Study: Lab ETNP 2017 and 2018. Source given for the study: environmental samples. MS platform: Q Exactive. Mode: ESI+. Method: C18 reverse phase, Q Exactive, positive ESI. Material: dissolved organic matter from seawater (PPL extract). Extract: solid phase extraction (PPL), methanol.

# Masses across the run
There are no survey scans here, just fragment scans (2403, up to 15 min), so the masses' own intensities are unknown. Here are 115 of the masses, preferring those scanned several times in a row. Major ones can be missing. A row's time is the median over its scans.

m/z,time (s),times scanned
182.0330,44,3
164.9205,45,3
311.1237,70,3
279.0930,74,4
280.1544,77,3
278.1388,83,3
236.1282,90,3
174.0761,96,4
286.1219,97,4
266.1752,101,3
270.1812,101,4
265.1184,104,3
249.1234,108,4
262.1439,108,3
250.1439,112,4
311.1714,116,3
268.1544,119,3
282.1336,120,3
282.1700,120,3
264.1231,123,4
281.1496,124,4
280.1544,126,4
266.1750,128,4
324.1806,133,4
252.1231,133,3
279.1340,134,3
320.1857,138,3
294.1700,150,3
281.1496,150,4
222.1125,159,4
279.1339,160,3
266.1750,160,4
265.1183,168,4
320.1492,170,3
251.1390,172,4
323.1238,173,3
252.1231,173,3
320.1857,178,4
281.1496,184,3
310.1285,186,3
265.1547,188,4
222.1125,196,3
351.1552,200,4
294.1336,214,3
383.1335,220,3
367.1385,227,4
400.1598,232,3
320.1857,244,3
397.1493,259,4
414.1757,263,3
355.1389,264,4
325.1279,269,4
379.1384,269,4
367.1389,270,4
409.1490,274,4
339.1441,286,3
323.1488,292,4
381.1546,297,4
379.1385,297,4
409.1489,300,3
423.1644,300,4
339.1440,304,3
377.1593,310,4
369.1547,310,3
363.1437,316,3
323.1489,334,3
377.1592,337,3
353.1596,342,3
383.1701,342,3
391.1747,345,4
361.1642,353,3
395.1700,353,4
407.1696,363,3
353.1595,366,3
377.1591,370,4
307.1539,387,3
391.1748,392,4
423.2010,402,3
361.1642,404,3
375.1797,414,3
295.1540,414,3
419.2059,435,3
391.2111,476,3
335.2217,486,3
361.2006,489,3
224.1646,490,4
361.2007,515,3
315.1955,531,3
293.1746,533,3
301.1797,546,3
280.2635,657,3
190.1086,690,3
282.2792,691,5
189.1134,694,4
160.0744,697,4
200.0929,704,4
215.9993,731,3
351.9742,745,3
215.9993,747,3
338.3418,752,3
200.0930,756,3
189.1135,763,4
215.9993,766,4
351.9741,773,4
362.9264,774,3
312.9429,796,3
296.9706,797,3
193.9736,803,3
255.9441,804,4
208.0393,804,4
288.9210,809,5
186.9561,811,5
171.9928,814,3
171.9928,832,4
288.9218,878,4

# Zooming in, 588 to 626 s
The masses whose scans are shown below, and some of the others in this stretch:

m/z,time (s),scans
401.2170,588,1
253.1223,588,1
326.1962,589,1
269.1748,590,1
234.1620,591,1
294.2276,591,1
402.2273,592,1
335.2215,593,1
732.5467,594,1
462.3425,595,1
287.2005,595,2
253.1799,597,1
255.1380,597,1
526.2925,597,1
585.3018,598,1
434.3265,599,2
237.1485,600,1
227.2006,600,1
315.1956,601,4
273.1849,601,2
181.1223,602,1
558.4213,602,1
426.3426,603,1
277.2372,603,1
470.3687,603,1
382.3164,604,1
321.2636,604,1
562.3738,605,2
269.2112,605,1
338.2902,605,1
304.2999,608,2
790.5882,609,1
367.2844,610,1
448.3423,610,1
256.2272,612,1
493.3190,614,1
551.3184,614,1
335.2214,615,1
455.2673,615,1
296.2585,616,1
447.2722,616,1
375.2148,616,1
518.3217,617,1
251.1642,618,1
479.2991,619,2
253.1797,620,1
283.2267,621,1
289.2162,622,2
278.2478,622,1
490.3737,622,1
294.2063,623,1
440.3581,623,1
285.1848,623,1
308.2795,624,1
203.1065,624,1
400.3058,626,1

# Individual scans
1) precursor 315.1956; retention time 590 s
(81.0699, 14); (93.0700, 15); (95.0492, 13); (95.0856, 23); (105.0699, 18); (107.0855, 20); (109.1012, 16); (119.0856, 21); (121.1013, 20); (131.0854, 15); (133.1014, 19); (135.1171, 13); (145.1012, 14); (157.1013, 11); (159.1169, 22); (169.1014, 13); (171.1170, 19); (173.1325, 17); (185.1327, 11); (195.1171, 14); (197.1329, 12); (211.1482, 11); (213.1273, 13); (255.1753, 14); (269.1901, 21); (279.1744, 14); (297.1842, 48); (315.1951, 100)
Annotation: Composition C20H27O3+; not identified further. Estimated probability 1.00.
Fragment ions:
  m/z 315.1951 precursor
  m/z 297.1842 C20H25O2+ loss of H2O
  m/z 279.1744 C20H23O+ loss of 2 H2O
  m/z 269.1901 C19H25O+ loss of CH2O2
  m/z 255.1753 C18H23O+ loss of C2H4O2
  m/z 213.1273 C15H17O+
  m/z 211.1482 C16H19+
  m/z 197.1329 C15H17+
  m/z 195.1171 C15H15+
  m/z 185.1327 C14H17+
  m/z 173.1325 C13H17+
  m/z 171.1170 C13H15+
  m/z 169.1014 C13H13+
  m/z 159.1169 C12H15+
  m/z 157.1013 C12H13+
  m/z 135.1171 C10H15+
  m/z 131.0854 C10H11+
  m/z 119.0856 C9H11+
  m/z 109.1012 C8H13+
  m/z 107.0855 C8H11+
  m/z 105.0699 C8H9+
  m/z 95.0856 C7H11+
  m/z 95.0492 C6H7O+
  m/z 93.0700 C7H9+
  m/z 81.0699 C6H9+

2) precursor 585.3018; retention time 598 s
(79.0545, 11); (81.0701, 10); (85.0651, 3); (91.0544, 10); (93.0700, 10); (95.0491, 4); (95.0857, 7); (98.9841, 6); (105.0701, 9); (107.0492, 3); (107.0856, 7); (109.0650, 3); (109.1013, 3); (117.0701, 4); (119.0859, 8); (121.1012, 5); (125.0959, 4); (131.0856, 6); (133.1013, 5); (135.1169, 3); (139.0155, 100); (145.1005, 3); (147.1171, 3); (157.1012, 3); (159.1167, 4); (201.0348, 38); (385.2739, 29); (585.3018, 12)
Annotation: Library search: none. No confident formula. Fragments with one fitting formula: 131.0856 C10H11+, 119.0859 C9H11+, 107.0856 C8H11+, 105.0701 C8H9+, 95.0857 C7H11+, 93.0700 C7H9+, 91.0544 C7H7+, 81.0701 C6H9+, 79.0545 C6H7+.

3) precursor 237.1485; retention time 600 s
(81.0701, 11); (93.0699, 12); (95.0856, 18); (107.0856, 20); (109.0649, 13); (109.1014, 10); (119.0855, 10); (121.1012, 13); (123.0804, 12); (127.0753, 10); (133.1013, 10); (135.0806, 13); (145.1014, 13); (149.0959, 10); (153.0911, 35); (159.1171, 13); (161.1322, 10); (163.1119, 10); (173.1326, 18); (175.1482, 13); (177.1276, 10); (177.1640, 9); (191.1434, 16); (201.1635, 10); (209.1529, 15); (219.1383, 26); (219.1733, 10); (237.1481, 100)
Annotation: Composition C14H21O3+; not identified further. Estimated probability 1.00.
Fragment ions:
  m/z 237.1481 precursor
  m/z 219.1383 C14H19O2+ loss of H2O
  m/z 209.1529 C13H21O2+ loss of CO
  m/z 191.1434 C13H19O+ loss of CH2O2
  m/z 177.1276 C12H17O+ loss of C2H4O2
  m/z 175.1482 C13H19+ loss of CH2O3
  m/z 173.1326 C13H17+ loss of CH2O2 + H2O
  m/z 163.1119 C11H15O+ loss of C3H6O2
  m/z 161.1322 C12H17+ loss of C2H4O3
  m/z 159.1171 C12H15+ loss of C2H6O3
  m/z 153.0911 C9H13O2+ loss of C5H8O
  m/z 149.0959 C10H13O+ loss of C4H8O2
  m/z 135.0806 C9H11O+
  m/z 127.0753 C7H11O2+
  m/z 123.0804 C8H11O+
  m/z 119.0855 C9H11+
  m/z 109.1014 C8H13+
  m/z 109.0649 C7H9O+
  m/z 107.0856 C8H11+
  m/z 95.0856 C7H11+
  m/z 93.0699 C7H9+
  m/z 81.0701 C6H9+

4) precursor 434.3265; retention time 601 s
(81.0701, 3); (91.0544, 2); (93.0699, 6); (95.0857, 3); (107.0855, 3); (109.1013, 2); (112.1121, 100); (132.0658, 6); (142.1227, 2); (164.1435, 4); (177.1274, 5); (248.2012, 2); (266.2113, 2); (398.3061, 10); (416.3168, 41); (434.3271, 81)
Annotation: Composition C26H44NO4+; not identified further. Estimated probability 1.00. Class: Steroids and steroid derivatives.
Fragment ions:
  m/z 434.3271 precursor
  m/z 416.3168 C26H42NO3+ loss of H2O
  m/z 398.3061 C26H40NO2+ loss of 2 H2O
  m/z 177.1274 C12H17O+
  m/z 164.1435 C11H18N+
  m/z 132.0658 C5H10NO3+
  m/z 112.1121 C7H14N+
  m/z 93.0699 C7H9+

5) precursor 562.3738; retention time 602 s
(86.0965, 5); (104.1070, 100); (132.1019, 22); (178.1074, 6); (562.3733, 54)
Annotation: Tentatively LDGCC 22:6, CCC=CCC=CCC=CCC=CCC=CCC=CCCC(=O)OCC(O)COC(OCC[N+](C)(C)C)C(=O)[O-] or a related isomer (C32H51NO7, [M+H]+). Estimated probability 0.66. Class: Glycerolipids.
Fragment ions:
  m/z 562.3733 precursor
  m/z 178.1074 C7H16NO4+
  m/z 132.1019 C6H14NO2+
  m/z 104.1070 C5H14NO+
  m/z 86.0965 C5H12N+

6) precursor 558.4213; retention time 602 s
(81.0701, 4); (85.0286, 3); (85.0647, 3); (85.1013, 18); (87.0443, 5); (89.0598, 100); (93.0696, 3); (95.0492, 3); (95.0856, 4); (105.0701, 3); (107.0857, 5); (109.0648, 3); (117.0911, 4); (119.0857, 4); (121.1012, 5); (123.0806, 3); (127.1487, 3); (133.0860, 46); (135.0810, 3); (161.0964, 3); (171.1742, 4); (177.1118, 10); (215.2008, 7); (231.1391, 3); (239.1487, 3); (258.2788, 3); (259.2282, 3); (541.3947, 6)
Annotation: [M+NH4]+ of C27H56O10; best candidate, uncertain: CCCCCCCCCOCCOCCOCCOCCOCCOCCOCCOCCOCCO. Estimated probability 0.67. Class: Organooxygen compounds.
Fragment ions:
  m/z 541.3947 C27H57O10+ loss of NH3
  m/z 215.2008 C13H27O2+
  m/z 177.1118 C8H17O4+
  m/z 171.1742 C11H23O+
  m/z 117.0911 C6H13O2+
  m/z 107.0857 C8H11+
  m/z 95.0856 C7H11+
  m/z 89.0598 C4H9O2+
  m/z 87.0443 C4H7O2+
  m/z 85.1013 C6H13+
  m/z 81.0701 C6H9+
Possible structures for C27H56O10 [M+NH4]+ (probability):
  CCCCCCCCCOCCOCCOCCOCCOCCOCCOCCOCCOCCO 0.67
  none of these 0.33

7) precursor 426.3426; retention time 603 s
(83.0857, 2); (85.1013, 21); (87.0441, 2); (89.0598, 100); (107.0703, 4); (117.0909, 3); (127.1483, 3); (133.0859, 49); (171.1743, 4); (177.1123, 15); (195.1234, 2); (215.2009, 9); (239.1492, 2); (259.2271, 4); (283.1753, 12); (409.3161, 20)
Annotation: [M+NH4]+ of C21H44O7; best candidate, uncertain: CCCCCCCCCOCCOCCOCCOCCOCCOCCO. Estimated probability 0.66. Class: Organooxygen compounds.
Fragment ions:
  m/z 409.3161 C21H45O7+ loss of NH3
  m/z 283.1753 C12H27O7+
  m/z 215.2009 C13H27O2+
  m/z 177.1123 C8H17O4+
  m/z 171.1743 C11H23O+
  m/z 89.0598 C4H9O2+
  m/z 85.1013 C6H13+
Possible structures for C21H44O7 [M+NH4]+ (probability):
  CCCCCCCCCOCCOCCOCCOCCOCCOCCO 0.66
  none of these 0.34

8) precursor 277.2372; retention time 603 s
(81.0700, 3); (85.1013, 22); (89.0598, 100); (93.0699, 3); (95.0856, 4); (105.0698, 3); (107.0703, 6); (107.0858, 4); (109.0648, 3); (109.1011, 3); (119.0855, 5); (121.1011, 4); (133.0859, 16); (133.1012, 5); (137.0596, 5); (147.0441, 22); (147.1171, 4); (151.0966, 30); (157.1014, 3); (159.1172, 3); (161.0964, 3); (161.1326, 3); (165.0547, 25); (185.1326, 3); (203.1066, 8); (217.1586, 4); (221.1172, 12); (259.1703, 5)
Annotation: [M+H]+ of C15H32O4; best candidate, uncertain: 2-[2-(2-nonoxyethoxy)ethoxy]ethanol, CCCCCCCCCOCCOCCOCCO. Estimated probability 0.59. Class: Organooxygen compounds.
Fragment ions:
  m/z 151.0966 C6H15O4+
  m/z 119.0855 C9H11+
  m/z 107.0703 C4H11O3+
  m/z 85.1013 C6H13+
Possible structures for C15H32O4 [M+H]+ (probability):
  2-[2-(2-nonoxyethoxy)ethoxy]ethanol, CCCCCCCCCOCCOCCOCCO 0.59
  none of these 0.41

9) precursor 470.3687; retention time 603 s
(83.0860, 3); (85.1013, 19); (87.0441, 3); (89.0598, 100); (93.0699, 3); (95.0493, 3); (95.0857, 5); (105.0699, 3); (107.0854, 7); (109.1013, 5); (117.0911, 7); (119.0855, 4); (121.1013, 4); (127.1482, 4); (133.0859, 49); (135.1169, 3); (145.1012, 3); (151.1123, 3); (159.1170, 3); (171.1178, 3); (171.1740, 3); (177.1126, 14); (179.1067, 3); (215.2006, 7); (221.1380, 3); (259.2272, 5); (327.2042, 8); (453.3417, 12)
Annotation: [M+NH4]+ of C23H48O8; best candidate, uncertain: CCCCCCCCCOCCOCCOCCOCCOCCOCCOCCO. Estimated probability 0.60. Class: Organooxygen compounds.
Fragment ions:
  m/z 453.3417 C23H49O8+ loss of NH3
  m/z 215.2006 C13H27O2+
  m/z 177.1126 C8H17O4+
  m/z 117.0911 C6H13O2+
  m/z 109.1013 C8H13+
  m/z 107.0854 C8H11+
  m/z 95.0857 C7H11+
  m/z 89.0598 C4H9O2+
  m/z 85.1013 C6H13+
Possible structures for C23H48O8 [M+NH4]+ (probability):
  CCCCCCCCCOCCOCCOCCOCCOCCOCCOCCO 0.60
  none of these 0.40

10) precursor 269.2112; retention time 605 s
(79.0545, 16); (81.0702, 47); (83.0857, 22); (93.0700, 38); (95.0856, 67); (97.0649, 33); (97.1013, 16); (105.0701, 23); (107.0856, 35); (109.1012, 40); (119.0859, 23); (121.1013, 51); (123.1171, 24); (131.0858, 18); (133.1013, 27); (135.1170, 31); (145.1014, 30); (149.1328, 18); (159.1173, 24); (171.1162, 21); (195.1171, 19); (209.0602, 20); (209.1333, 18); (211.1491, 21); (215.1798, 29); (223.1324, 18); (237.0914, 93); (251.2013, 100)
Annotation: Best ion formula, uncertain: C16H29O3+. Estimated probability 0.75.
Fragment ions:
  m/z 251.2013 C16H27O2+ loss of H2O
  m/z 215.1798 C16H23+ loss of 3 H2O
  m/z 171.1162 C13H15+
  m/z 149.1328 C11H17+
  m/z 135.1170 C10H15+
  m/z 131.0858 C10H11+
  m/z 123.1171 C9H15+
  m/z 119.0859 C9H11+
  m/z 109.1012 C8H13+
  m/z 107.0856 C8H11+
  m/z 105.0701 C8H9+
  m/z 97.1013 C7H13+
  m/z 97.0649 C6H9O+
  m/z 95.0856 C7H11+
  m/z 93.0700 C7H9+
  m/z 83.0857 C6H11+
  m/z 81.0702 C6H9+
  m/z 79.0545 C6H7+

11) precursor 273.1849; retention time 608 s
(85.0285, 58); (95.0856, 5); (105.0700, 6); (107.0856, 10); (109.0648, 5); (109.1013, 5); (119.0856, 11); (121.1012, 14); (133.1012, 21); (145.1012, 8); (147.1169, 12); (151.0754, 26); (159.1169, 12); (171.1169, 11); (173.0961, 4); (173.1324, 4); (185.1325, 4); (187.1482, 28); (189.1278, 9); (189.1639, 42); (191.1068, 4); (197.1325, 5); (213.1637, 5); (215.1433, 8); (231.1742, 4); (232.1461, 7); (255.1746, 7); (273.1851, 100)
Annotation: Composition C18H25O2+; not identified further. Estimated probability 0.99.
Fragment ions:
  m/z 273.1851 precursor
  m/z 255.1746 C18H23O+ loss of H2O
  m/z 232.1461 C15H20O2+•
  m/z 231.1742 C16H23O+ loss of C2H2O
  m/z 215.1433 C15H19O+ loss of C3H6O
  m/z 213.1637 C16H21+ loss of C2H4O2
  m/z 197.1325 C15H17+ loss of C3H8O2
  m/z 191.1068 C12H15O2+ loss of C6H10
  m/z 189.1639 C14H21+ loss of C4H4O2
  m/z 189.1278 C13H17O+ loss of C5H8O
  m/z 187.1482 C14H19+ loss of C4H6O2
  m/z 185.1325 C14H17+ loss of C4H8O2
  m/z 173.1324 C13H17+
  m/z 173.0961 C12H13O+
  m/z 171.1169 C13H15+
  m/z 159.1169 C12H15+
  m/z 151.0754 C9H11O2+
  m/z 147.1169 C11H15+
  m/z 119.0856 C9H11+
  m/z 109.1013 C8H13+
  m/z 109.0648 C7H9O+
  m/z 107.0856 C8H11+
  m/z 105.0700 C8H9+
  m/z 95.0856 C7H11+
  m/z 85.0285 C4H5O2+

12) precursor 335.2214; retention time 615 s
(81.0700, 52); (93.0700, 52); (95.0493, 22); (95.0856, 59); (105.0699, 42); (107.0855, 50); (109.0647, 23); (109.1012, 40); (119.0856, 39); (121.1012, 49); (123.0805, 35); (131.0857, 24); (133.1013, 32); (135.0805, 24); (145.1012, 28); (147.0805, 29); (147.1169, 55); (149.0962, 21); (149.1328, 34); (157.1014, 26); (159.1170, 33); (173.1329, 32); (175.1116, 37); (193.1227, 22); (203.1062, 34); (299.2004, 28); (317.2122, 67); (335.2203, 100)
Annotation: Composition C20H31O4+; not identified further. Estimated probability 1.00.
Fragment ions:
  m/z 335.2203 precursor
  m/z 317.2122 C20H29O3+ loss of H2O
  m/z 299.2004 C20H27O2+ loss of 2 H2O
  m/z 203.1062 C13H15O2+
  m/z 193.1227 C12H17O2+
  m/z 175.1116 C12H15O+
  m/z 173.1329 C13H17+
  m/z 159.1170 C12H15+
  m/z 157.1014 C12H13+
  m/z 149.1328 C11H17+
  m/z 149.0962 C10H13O+
  m/z 147.1169 C11H15+
  m/z 147.0805 C10H11O+
  m/z 135.0805 C9H11O+
  m/z 131.0857 C10H11+
  m/z 123.0805 C8H11O+
  m/z 119.0856 C9H11+
  m/z 109.1012 C8H13+
  m/z 109.0647 C7H9O+
  m/z 107.0855 C8H11+
  m/z 105.0699 C8H9+
  m/z 95.0856 C7H11+
  m/z 95.0493 C6H7O+
  m/z 93.0700 C7H9+
  m/z 81.0700 C6H9+

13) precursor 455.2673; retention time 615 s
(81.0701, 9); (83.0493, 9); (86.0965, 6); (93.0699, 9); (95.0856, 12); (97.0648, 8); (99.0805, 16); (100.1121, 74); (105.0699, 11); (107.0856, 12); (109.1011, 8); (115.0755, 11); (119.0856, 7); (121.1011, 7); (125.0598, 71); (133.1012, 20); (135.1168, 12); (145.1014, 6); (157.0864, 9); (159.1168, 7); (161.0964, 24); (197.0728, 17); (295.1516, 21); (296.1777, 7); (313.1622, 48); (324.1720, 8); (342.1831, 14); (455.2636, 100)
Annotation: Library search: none. No confident formula. Fragments with one fitting formula: 159.1168 C12H15+, 157.0864 C8H13O3+, 135.1168 C10H15+, 125.0598 C7H9O2+, 119.0856 C9H11+, 115.0755 C6H11O2+, 109.1011 C8H13+, 107.0856 C8H11+, 105.0699 C8H9+, 100.1121 C6H14N+, 99.0805 C6H11O+, 97.0648 C6H9O+, 95.0856 C7H11+, 93.0699 C7H9+, 86.0965 C5H12N+, 83.0493 C5H7O+, 81.0701 C6H9+.

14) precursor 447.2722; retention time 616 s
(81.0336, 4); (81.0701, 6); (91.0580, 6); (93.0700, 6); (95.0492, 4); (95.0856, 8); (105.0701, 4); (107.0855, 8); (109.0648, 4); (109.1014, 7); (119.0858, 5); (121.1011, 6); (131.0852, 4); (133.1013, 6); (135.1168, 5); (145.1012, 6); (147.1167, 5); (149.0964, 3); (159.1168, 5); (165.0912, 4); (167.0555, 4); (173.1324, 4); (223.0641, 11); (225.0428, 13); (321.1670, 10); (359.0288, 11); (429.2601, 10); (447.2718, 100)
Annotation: Reads as siloxane background ion. Estimated probability 0.95.

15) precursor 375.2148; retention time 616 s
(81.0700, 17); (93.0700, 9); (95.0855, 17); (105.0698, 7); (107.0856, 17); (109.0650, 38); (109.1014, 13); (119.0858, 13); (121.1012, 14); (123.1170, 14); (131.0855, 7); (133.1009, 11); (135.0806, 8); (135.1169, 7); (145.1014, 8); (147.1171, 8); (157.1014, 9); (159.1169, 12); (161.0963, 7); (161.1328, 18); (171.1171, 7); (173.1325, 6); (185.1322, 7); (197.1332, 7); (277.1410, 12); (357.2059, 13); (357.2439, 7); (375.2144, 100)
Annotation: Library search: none. Candidate ion formulas, none certain: C20H32NaO5+ 0.14. Fragments with one fitting formula: 173.1325 C13H17+, 171.1171 C13H15+, 161.1328 C12H17+, 159.1169 C12H15+, 157.1014 C12H13+, 147.1171 C11H15+, 135.1169 C10H15+, 135.0806 C9H11O+, 131.0855 C10H11+, 123.1170 C9H15+, 119.0858 C9H11+, 109.1014 C8H13+, 109.0650 C7H9O+, 107.0856 C8H11+, 105.0698 C8H9+, 95.0855 C7H11+, 93.0700 C7H9+, 81.0700 C6H9+.

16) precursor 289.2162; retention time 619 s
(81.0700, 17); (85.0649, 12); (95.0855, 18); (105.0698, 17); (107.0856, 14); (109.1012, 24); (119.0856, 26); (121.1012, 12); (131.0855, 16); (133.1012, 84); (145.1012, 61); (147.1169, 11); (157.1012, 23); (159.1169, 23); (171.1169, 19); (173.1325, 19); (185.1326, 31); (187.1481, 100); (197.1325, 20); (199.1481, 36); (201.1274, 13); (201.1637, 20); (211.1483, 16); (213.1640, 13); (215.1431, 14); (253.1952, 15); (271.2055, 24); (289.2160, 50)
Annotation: Composition C19H29O2+; not identified further. Estimated probability 1.00.
Fragment ions:
  m/z 289.2160 precursor
  m/z 271.2055 C19H27O+ loss of H2O
  m/z 253.1952 C19H25+ loss of 2 H2O
  m/z 215.1431 C15H19O+ loss of C4H10O
  m/z 213.1640 C16H21+ loss of C3H8O2
  m/z 211.1483 C16H19+
  m/z 201.1637 C15H21+ loss of C4H8O2
  m/z 201.1274 C14H17O+ loss of C5H12O
  m/z 199.1481 C15H19+ loss of C4H10O2
  m/z 187.1481 C14H19+
  m/z 185.1326 C14H17+
  m/z 173.1325 C13H17+
  m/z 171.1169 C13H15+
  m/z 159.1169 C12H15+
  m/z 157.1012 C12H13+
  m/z 147.1169 C11H15+
  m/z 131.0855 C10H11+
  m/z 119.0856 C9H11+
  m/z 109.1012 C8H13+
  m/z 107.0856 C8H11+
  m/z 105.0698 C8H9+
  m/z 95.0855 C7H11+
  m/z 85.0649 C5H9O+
  m/z 81.0700 C6H9+

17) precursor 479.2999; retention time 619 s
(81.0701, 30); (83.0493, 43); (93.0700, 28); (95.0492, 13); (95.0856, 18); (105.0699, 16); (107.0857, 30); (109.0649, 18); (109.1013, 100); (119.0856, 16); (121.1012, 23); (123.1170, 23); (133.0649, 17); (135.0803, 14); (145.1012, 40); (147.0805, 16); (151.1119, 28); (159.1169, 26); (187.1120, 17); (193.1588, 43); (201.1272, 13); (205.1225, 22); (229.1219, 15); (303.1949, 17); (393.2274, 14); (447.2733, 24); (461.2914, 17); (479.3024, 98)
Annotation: Composition C27H43O7+; not identified further. Estimated probability 1.00.
Fragment ions:
  m/z 479.3024 precursor
  m/z 447.2733 C26H39O6+ loss of CH4O
  m/z 393.2274 C22H33O6+ loss of C5H10O
  m/z 303.1949 C19H27O3+
  m/z 229.1219 C15H17O2+
  m/z 205.1225 C13H17O2+
  m/z 201.1272 C14H17O+
  m/z 193.1588 C13H21O+
  m/z 187.1120 C13H15O+
  m/z 159.1169 C12H15+
  m/z 151.1119 C10H15O+
  m/z 147.0805 C10H11O+
  m/z 135.0803 C9H11O+
  m/z 133.0649 C9H9O+
  m/z 123.1170 C9H15+
  m/z 119.0856 C9H11+
  m/z 109.1013 C8H13+
  m/z 109.0649 C7H9O+
  m/z 107.0857 C8H11+
  m/z 105.0699 C8H9+
  m/z 95.0856 C7H11+
  m/z 95.0492 C6H7O+
  m/z 93.0700 C7H9+
  m/z 83.0493 C5H7O+
  m/z 81.0701 C6H9+

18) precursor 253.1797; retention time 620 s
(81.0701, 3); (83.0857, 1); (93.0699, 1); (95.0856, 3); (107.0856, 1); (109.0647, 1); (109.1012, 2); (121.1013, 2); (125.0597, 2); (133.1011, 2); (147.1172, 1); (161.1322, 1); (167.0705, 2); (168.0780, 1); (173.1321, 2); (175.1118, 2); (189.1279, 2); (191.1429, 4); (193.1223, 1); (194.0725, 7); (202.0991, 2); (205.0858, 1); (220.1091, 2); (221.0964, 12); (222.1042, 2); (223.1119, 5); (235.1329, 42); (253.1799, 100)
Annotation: Best ion formula, uncertain: C15H25O3+.

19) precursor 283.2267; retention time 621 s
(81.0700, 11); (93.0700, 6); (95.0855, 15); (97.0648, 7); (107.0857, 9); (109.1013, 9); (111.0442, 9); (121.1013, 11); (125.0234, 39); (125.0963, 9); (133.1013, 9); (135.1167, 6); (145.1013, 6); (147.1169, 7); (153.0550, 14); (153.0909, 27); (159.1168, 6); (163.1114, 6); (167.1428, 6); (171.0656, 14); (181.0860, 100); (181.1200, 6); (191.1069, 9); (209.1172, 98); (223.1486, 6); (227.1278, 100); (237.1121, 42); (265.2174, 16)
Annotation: Best ion formula, uncertain: C17H31O3+. Much of the strong signal is not assigned to this ion.

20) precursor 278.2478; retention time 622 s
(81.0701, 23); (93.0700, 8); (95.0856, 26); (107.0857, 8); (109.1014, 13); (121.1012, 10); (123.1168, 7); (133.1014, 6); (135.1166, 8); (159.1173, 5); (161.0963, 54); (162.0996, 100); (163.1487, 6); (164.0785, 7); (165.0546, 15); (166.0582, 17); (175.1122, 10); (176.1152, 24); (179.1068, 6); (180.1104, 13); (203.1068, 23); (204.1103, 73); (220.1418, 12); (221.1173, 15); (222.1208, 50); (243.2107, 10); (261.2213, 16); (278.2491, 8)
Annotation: Best ion formula, uncertain: C18H32NO+. Much of the strong signal is not assigned to this ion.

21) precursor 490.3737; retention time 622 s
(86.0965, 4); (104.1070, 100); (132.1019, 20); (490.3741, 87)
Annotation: [M+H]+ of C26H51NO7; probably LDGCC 16:0, CCCCCCCCCCCCCCCC(=O)OCC(O)COC(OCC[N+](C)(C)C)C(=O)[O-] or a near isomer. Estimated probability 0.84.
Fragment ions:
  m/z 490.3741 precursor
  m/z 132.1019 C6H14NO2+
  m/z 104.1070 C5H14NO+
  m/z 86.0965 C5H12N+

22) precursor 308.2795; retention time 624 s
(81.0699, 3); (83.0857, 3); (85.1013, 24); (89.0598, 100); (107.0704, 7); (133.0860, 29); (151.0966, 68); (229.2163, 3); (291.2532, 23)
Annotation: Tentatively 2-[2-(2-decoxyethoxy)ethoxy]ethanol, CCCCCCCCCCOCCOCCOCCO or a related isomer (C16H34O4, [M+NH4]+). Estimated probability 0.56. Class: Organooxygen compounds.
Fragment ions:
  m/z 291.2532 C16H35O4+ loss of NH3
  m/z 151.0966 C6H15O4+
  m/z 107.0704 C4H11O3+
  m/z 85.1013 C6H13+

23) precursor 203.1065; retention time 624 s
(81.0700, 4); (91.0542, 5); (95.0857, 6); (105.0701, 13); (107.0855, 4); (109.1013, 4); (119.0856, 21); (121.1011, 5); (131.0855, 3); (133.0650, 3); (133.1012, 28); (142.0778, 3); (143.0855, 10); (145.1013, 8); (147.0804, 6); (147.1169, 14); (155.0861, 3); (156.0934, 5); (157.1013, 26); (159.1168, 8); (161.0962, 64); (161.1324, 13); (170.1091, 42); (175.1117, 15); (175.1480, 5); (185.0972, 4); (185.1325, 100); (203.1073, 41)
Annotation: Composition C13H15O2+; not identified further. Estimated probability 1.00.
Fragment ions:
  m/z 203.1073 precursor
  m/z 175.1117 C12H15O+ loss of CO
  m/z 161.0962 C11H13O+ loss of C2H2O
  m/z 159.1168 C12H15+ loss of CO2
  m/z 157.1013 C12H13+ loss of CH2O2
  m/z 147.1169 C11H15+ loss of C2O2
  m/z 147.0804 C10H11O+ loss of C3H4O
  m/z 143.0855 C11H11+ loss of C2H4O2
  m/z 119.0856 C9H11+ loss of C4H4O2
  m/z 107.0855 C8H11+ loss of C5H4O2
  m/z 105.0701 C8H9+ loss of C5H6O2
  m/z 95.0857 C7H11+
  m/z 91.0542 C7H7+

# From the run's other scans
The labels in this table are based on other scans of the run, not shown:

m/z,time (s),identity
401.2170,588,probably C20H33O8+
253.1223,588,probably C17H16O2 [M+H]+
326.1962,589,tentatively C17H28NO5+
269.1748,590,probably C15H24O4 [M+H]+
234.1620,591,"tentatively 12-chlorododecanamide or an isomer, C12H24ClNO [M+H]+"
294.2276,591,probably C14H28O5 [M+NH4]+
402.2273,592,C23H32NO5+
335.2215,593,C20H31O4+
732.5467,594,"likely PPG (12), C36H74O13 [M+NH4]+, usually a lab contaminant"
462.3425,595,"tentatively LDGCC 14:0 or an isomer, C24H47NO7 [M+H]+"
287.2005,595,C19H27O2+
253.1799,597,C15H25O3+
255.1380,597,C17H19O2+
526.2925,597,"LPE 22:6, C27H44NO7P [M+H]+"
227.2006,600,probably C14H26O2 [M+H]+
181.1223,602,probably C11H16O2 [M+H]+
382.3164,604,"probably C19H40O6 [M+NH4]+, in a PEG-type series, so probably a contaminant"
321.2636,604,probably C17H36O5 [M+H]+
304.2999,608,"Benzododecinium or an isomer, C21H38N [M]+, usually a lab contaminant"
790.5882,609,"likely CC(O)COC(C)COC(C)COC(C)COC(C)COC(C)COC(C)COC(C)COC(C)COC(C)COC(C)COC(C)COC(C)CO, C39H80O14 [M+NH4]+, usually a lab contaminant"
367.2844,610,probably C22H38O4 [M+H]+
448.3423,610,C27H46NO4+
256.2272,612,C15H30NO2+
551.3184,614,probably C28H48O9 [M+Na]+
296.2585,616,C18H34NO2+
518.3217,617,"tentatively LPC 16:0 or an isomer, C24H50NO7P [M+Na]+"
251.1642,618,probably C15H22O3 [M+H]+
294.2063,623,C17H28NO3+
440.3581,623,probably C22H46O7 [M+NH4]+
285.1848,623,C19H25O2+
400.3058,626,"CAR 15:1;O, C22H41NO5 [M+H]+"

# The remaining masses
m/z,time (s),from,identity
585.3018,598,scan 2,unassigned
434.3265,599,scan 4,C26H44NO4+
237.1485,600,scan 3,C14H21O3+
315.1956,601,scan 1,C20H27O3+
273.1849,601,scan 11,C18H25O2+
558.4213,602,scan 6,"tentatively CCCCCCCCCOCCOCCOCCOCCOCCOCCOCCOCCOCCO, C27H56O10 [M+NH4]+, usually a lab contaminant"
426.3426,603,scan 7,"tentatively CCCCCCCCCOCCOCCOCCOCCOCCOCCO, C21H44O7 [M+NH4]+, usually a lab contaminant"
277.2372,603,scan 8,"tentatively 2-[2-(2-nonoxyethoxy)ethoxy]ethanol, C15H32O4 [M+H]+, usually a lab contaminant"
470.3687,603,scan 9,"tentatively CCCCCCCCCOCCOCCOCCOCCOCCOCCOCCO, C23H48O8 [M+NH4]+, usually a lab contaminant"
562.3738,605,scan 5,"tentatively LDGCC 22:6 or an isomer, C32H51NO7 [M+H]+"
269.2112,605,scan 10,tentatively C16H29O3+
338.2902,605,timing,probably [M+NH4]+ of the molecule that gives 321.2636 (C17H36O5)
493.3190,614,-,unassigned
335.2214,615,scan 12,C20H31O4+
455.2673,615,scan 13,unassigned
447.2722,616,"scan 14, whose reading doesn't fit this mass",unassigned
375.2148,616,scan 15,unassigned
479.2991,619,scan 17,C27H43O7+
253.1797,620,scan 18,tentatively C15H25O3+
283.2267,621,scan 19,tentatively C17H31O3+ (the spectrum may be mixed)
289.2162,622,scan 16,C19H29O2+
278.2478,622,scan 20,tentatively C18H32NO+ (the spectrum may be mixed)
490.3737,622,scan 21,"likely LDGCC 16:0 or an isomer, C26H51NO7 [M+H]+"
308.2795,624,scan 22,"tentatively 2-[2-(2-decoxyethoxy)ethoxy]ethanol or an isomer, C16H34O4 [M+NH4]+, usually a lab contaminant"
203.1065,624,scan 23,C13H15O2+

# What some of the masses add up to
- At 604 s, 2 masses probably come from one molecule, C17H36O5: 321.2636 [M+H]+ and 338.2902 [M+NH4]+.